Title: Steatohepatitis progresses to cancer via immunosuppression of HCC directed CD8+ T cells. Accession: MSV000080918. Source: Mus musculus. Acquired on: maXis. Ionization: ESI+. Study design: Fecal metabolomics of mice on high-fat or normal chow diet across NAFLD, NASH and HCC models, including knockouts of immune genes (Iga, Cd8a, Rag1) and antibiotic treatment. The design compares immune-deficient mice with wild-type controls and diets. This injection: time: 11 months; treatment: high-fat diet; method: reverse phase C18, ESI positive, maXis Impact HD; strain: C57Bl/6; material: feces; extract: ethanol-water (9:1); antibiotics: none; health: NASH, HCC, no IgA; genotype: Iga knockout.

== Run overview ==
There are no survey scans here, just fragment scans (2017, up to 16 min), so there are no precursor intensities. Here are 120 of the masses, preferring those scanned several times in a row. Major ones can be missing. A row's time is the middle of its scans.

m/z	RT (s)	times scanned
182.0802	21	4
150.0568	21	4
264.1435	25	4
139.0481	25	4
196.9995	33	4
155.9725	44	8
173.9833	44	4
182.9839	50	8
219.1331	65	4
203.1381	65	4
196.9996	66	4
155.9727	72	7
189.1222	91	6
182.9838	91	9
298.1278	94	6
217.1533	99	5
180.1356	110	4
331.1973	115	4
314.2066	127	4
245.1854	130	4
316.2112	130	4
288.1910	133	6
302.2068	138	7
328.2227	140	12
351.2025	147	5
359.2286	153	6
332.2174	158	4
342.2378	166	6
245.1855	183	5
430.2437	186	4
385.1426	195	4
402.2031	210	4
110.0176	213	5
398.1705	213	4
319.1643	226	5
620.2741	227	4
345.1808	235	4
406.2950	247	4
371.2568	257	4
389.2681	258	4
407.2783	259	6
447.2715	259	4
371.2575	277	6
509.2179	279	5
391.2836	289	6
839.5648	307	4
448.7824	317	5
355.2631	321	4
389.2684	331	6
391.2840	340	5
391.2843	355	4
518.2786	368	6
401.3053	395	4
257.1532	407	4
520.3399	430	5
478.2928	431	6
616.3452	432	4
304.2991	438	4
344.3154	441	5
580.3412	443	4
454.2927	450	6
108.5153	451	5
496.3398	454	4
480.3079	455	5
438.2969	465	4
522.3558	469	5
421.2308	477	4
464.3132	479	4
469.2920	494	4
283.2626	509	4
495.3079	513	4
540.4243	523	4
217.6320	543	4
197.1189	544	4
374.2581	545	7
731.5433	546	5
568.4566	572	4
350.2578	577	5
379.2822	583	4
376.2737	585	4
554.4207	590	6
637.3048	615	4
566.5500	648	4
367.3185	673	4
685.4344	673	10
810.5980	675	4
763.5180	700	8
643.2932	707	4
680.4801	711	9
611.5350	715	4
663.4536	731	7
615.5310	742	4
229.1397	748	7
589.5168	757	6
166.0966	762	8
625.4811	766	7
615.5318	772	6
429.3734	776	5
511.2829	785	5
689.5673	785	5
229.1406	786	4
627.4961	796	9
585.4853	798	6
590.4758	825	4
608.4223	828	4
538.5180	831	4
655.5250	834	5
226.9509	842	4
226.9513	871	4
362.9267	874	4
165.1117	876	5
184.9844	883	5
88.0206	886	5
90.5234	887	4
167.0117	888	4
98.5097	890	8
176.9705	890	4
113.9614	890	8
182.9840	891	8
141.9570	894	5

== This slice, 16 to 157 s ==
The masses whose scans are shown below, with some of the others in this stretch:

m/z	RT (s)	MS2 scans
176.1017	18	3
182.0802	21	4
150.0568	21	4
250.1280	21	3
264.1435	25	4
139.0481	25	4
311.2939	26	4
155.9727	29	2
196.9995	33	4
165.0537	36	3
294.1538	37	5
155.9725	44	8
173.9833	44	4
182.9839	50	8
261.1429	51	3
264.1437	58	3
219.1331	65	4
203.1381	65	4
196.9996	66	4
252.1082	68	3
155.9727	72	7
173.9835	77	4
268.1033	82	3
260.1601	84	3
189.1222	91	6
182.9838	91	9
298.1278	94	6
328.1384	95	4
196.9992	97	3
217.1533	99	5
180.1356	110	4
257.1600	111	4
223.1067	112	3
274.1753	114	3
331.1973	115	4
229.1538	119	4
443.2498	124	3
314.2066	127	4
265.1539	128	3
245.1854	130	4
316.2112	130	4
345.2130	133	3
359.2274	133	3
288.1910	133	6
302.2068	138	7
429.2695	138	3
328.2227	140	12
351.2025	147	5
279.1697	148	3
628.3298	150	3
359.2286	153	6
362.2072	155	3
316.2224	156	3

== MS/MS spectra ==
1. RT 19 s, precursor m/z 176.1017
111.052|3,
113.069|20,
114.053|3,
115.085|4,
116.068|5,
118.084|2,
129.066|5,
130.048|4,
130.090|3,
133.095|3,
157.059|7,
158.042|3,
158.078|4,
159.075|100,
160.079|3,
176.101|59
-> Losses from the precursor: NH3 to 159.075. Ion C6H14N3O3+, likely [M+H]+ of C6H13N3O3; structure open. This scan alone may not settle the call. Estimated probability 0.91.
Structure candidates for C6H13N3O3 [M+H]+, most likely first: Citrulline, NC(=O)NCCCC(N)C(=O)O 23%; something else 77%

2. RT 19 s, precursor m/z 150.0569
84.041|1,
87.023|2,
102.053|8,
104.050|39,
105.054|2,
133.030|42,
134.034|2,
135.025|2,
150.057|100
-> Losses from the precursor: NH3 to 133.030, CH4S to 102.053. Fragments with one fitting formula: 104.050 C7H6N+.

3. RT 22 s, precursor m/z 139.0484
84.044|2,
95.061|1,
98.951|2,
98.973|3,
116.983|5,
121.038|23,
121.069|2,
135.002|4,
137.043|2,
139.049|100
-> Losses from the precursor: H2O to 121.038.

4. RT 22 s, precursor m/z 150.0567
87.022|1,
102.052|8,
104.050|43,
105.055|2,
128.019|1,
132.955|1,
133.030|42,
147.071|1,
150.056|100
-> Losses from the precursor: NH3 to 133.030. Fragments with one fitting formula: 104.050 C7H6N+.

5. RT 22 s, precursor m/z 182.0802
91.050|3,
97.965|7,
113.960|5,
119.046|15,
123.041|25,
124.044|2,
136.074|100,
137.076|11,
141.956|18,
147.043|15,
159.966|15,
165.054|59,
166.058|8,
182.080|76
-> Losses from the precursor: NH3 to 165.054, H2O + NH3 to 147.043, CH2O2 to 136.074. Best ion formula, uncertain: C9H12NO3+. This scan alone may not settle the call.

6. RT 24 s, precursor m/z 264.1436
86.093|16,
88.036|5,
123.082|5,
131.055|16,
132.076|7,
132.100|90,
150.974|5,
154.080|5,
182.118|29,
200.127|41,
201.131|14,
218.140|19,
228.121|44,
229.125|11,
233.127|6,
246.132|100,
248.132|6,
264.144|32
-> Losses from the precursor: CH2O2 to 218.140, CH2O2 + H2O to 200.127. Composition C11H22NO6+; not identified further. This scan alone may not settle the call.

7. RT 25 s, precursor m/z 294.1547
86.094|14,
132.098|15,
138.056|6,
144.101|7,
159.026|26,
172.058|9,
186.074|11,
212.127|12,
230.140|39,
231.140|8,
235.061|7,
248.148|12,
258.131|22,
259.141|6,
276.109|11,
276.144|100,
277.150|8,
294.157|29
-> Losses from the precursor: H2O to 276.144, CH2O2 to 248.148, CH2O2 + H2O to 230.140. Fragment formulas: 276.144 C12H22NO6+, 258.131 C12H20NO5+, 248.148 C11H22NO5+, 230.140 C11H20NO4+. Ion C12H24NO7+, likely [M+H]+ of C12H23NO7; structure open. Estimated probability 0.80.

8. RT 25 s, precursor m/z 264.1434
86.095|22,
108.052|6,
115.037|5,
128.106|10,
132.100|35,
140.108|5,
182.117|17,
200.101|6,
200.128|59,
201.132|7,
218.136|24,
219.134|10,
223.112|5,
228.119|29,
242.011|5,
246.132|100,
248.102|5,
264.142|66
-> Losses from the precursor: H2O to 246.132, CH2O2 + H2O to 200.128. Fragments with one fitting formula: 86.095 C5H12N+. Possible markers: 86.095 (leucine or isoleucine immonium).

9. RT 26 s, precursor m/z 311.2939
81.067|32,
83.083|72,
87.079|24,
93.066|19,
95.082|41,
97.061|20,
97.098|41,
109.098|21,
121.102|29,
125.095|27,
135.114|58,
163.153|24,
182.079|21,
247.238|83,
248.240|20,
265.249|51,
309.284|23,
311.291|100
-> No confident match or formula.

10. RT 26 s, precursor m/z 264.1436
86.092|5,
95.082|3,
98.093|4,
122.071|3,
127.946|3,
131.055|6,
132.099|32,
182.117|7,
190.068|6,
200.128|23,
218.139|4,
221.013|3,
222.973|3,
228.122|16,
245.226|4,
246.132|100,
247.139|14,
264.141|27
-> Losses from the precursor: 2 H2O to 228.122, CH2O2 + H2O to 200.128. Ion C11H22NO6+, likely [M+H]+ of C11H21NO6; structure open. Estimated probability 0.92. Class: Carboxylic acids and derivatives. This scan alone may not settle the call.
Structure candidates for C11H21NO6 [M+H]+, most likely first: CC(C)CC(NCC(=O)C(O)C(O)CO)C(=O)O 17%; CC(C)CC(NCC1(O)OCC(O)C1O)C(=O)O (in silico) 5%; something else 78%

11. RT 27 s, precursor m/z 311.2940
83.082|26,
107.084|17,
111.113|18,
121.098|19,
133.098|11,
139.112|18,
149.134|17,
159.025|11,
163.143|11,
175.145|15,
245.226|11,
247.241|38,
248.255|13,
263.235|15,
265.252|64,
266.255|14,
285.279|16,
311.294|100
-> Losses from the precursor: C2H6O to 265.252. Peaks explained: 265.252 C18H33O+, 247.241 C18H31+, 139.112 C9H15O+. Ion C20H39O2+, likely [M+H]+ of C20H38O2; structure open.

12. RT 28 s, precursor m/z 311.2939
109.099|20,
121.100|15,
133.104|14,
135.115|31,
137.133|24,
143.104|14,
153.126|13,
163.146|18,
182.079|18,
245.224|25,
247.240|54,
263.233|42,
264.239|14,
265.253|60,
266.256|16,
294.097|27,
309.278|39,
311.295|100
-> Losses from the precursor: C2H6O to 265.253. Likely the lipid FA 18:1 ethyl ester (C20H38O2, [M+H]+).

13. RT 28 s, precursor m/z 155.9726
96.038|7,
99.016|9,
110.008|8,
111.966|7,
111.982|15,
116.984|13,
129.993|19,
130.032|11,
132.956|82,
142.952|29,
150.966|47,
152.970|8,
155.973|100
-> Reads as inorganic or metal-containing ion. Estimated probability 0.80.

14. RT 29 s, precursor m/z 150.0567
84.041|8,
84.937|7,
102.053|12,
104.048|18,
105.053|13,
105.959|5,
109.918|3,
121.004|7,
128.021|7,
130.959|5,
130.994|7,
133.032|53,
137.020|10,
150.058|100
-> Losses from the precursor: CH4S to 102.053. Best ion formula, uncertain: C5H12NO2S+. This scan alone may not settle the call.

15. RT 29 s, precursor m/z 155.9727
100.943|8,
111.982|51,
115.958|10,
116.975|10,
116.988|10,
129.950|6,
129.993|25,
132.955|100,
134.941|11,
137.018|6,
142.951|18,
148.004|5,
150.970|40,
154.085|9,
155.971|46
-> Reads as inorganic or metal-containing ion. Estimated probability 0.80.

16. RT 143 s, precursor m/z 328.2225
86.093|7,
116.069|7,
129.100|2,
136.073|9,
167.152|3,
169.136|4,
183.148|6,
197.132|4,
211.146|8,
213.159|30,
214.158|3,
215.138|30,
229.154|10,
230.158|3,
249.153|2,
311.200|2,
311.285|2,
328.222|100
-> Assigned product ions: 229.154 C11H21N2O3+, 215.138 C10H19N2O3+, 213.159 C11H21N2O2+, 211.146 C11H19N2O2+. [M+H]+ of C16H29N3O4; a weak lead is Ile-Pro-Val, CCC(C)C(N)C(=O)N1CCCC1C(=O)NC(C(=O)O)C(C)C or something close to it. Estimated probability 0.51.
Structure candidates for C16H29N3O4 [M+H]+, most likely first: Ile-Pro-Val, CCC(C)C(N)C(=O)N1CCCC1C(=O)NC(C(=O)O)C(C)C 14%; Leu-Pro-Val, CC(C)CC(N)C(=O)N1CCCC1C(=O)NC(C(=O)O)C(C)C 6%; Leu-Val-Pro, CC(C)CC(N)C(=O)NC(C(=O)N1CCCC1C(=O)O)C(C)C 3%; something else 77%

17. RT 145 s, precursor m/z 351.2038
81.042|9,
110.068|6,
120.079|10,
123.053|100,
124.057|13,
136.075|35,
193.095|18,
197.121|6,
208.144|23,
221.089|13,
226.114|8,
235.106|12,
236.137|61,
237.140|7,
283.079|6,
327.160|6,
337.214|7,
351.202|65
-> Best ion formula, uncertain: C17H27N4O4+. This scan alone may not settle the call. Estimated probability 0.72.

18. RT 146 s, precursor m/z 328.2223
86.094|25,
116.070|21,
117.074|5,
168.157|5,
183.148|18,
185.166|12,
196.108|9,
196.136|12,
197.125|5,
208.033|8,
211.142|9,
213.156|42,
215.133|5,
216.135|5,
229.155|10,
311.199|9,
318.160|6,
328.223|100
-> Fragment formulas: 183.148 C10H19N2O+, 116.070 C5H10NO2+. Ion C16H30N3O4+, likely [M+H]+ of C16H29N3O4; structure open.

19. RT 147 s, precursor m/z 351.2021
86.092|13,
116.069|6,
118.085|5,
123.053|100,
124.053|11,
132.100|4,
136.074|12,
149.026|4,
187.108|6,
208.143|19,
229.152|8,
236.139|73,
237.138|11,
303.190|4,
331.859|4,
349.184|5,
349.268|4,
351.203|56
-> Peaks explained: 237.138 C16H17N2+, 236.139 C12H18N3O2+, 208.143 C11H18N3O+, 187.108 C8H15N2O3+. Best ion formula, uncertain: C17H27N4O4+. Estimated probability 0.54.

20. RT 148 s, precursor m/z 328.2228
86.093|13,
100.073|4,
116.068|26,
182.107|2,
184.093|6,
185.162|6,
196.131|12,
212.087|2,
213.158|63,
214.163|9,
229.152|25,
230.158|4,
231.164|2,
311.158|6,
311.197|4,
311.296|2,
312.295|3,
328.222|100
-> Composition C16H30N3O4+; not identified further. This scan alone may not settle the call.

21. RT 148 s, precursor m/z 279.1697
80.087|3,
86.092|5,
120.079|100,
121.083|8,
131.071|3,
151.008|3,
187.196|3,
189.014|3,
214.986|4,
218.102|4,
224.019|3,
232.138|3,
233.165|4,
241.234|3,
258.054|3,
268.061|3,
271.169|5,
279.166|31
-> Ion C15H23N2O3+, likely [M+H]+ of C15H22N2O3; structure open. Estimated probability 0.98.
Structure candidates for C15H22N2O3 [M+H]+, most likely first: H-Phe-Leu-OH, CC(C)CC(NC(=O)C(N)Cc1ccccc1)C(=O)O 8%; Phenylalanylisoleucine, CCC(C)C(NC(=O)C(N)Cc1ccccc1)C(=O)O 7%; something else 85%

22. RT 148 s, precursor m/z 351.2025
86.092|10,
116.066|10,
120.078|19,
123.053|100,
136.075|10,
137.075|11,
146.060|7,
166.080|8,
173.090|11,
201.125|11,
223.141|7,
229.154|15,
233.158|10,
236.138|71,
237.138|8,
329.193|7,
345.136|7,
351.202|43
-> Assigned product ions: 236.138 C12H18N3O2+, 229.154 C11H21N2O3+, 223.141 C7H19N4O4+, 201.125 C9H17N2O3+, 146.060 C9H8NO+, 136.075 C8H10NO+. Best ion formula, uncertain: C17H27N4O4+. Estimated probability 0.59.

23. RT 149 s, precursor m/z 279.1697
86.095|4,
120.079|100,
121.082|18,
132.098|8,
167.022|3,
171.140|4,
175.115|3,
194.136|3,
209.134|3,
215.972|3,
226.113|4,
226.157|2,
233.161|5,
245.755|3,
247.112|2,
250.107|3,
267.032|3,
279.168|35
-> [M+H]+ of C15H22N2O3; a weak lead is H-Ile-Phe, CCC(C)C(N)C(=O)NC(Cc1ccccc1)C(=O)O or something close to it. This scan alone may not settle the call. Estimated probability 0.69.
Structure candidates for C15H22N2O3 [M+H]+, most likely first: H-Ile-Phe, CCC(C)C(N)C(=O)NC(Cc1ccccc1)C(=O)O 26%; H-Leu-Phe-OH, CC(C)CC(N)C(=O)NC(Cc1ccccc1)C(=O)O 16%; something else 58%

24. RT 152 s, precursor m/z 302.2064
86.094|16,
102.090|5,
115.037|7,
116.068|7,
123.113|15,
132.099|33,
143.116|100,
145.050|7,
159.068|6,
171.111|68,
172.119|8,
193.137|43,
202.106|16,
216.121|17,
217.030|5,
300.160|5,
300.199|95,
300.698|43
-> Best ion formula, uncertain: C14H28N3O4+. This scan alone may not settle the call. Some main peaks are unassigned, so the spectrum may be mixed.

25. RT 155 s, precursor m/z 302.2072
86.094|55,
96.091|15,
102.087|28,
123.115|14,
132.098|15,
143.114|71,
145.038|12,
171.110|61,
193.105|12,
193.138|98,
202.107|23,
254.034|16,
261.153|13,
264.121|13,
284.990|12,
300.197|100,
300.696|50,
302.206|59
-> Composition C14H28N3O4+; not identified further. This scan alone may not settle the call. Some main peaks are unassigned, so the spectrum may be mixed.

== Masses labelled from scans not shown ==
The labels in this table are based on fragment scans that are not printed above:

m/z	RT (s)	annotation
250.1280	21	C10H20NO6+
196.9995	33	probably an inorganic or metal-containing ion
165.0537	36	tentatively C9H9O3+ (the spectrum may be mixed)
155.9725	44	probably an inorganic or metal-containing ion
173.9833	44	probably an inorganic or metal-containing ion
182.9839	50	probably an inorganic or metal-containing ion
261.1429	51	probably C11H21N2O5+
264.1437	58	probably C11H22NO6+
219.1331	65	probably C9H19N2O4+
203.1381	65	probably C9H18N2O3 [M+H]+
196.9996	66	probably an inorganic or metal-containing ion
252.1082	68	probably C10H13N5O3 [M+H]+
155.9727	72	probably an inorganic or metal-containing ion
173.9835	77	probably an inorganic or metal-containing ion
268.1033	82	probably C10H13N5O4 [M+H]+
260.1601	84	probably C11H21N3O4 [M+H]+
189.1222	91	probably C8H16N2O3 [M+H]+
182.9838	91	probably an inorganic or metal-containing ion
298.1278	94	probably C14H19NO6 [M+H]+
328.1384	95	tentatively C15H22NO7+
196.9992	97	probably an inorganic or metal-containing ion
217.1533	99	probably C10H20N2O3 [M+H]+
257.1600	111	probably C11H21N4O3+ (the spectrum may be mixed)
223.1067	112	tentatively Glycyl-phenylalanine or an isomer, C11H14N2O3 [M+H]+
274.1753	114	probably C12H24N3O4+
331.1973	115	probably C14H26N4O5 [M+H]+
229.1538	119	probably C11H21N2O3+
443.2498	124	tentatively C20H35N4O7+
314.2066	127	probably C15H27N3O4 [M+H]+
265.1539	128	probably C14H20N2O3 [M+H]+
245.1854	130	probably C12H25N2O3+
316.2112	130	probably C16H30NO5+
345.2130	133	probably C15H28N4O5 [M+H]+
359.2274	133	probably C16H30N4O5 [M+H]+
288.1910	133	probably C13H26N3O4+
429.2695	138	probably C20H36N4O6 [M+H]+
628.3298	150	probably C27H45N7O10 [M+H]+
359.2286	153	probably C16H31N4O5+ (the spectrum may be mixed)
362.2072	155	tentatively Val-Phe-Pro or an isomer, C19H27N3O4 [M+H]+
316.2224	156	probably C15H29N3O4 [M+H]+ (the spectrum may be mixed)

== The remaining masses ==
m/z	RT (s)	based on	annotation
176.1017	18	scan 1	probably C6H13N3O3 [M+H]+
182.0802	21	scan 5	tentatively C9H12NO3+
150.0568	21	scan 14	tentatively C5H12NO2S+
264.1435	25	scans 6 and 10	probably C11H21NO6 [M+H]+
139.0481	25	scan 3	no label
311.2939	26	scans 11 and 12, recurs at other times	likely FA 18:1 ethyl ester, C20H38O2 [M+H]+ (perhaps background, or a peak's tail)
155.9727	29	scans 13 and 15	probably an inorganic or metal-containing ion
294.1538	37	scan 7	probably C12H23NO7 [M+H]+
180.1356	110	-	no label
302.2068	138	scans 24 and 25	tentatively C14H28N3O4+ (the spectrum may be mixed)
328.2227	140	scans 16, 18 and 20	tentatively Ile-Pro-Val or an isomer, C16H29N3O4 [M+H]+
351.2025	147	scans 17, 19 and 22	tentatively C17H27N4O4+
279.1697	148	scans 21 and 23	tentatively H-Ile-Phe or an isomer, C15H22N2O3 [M+H]+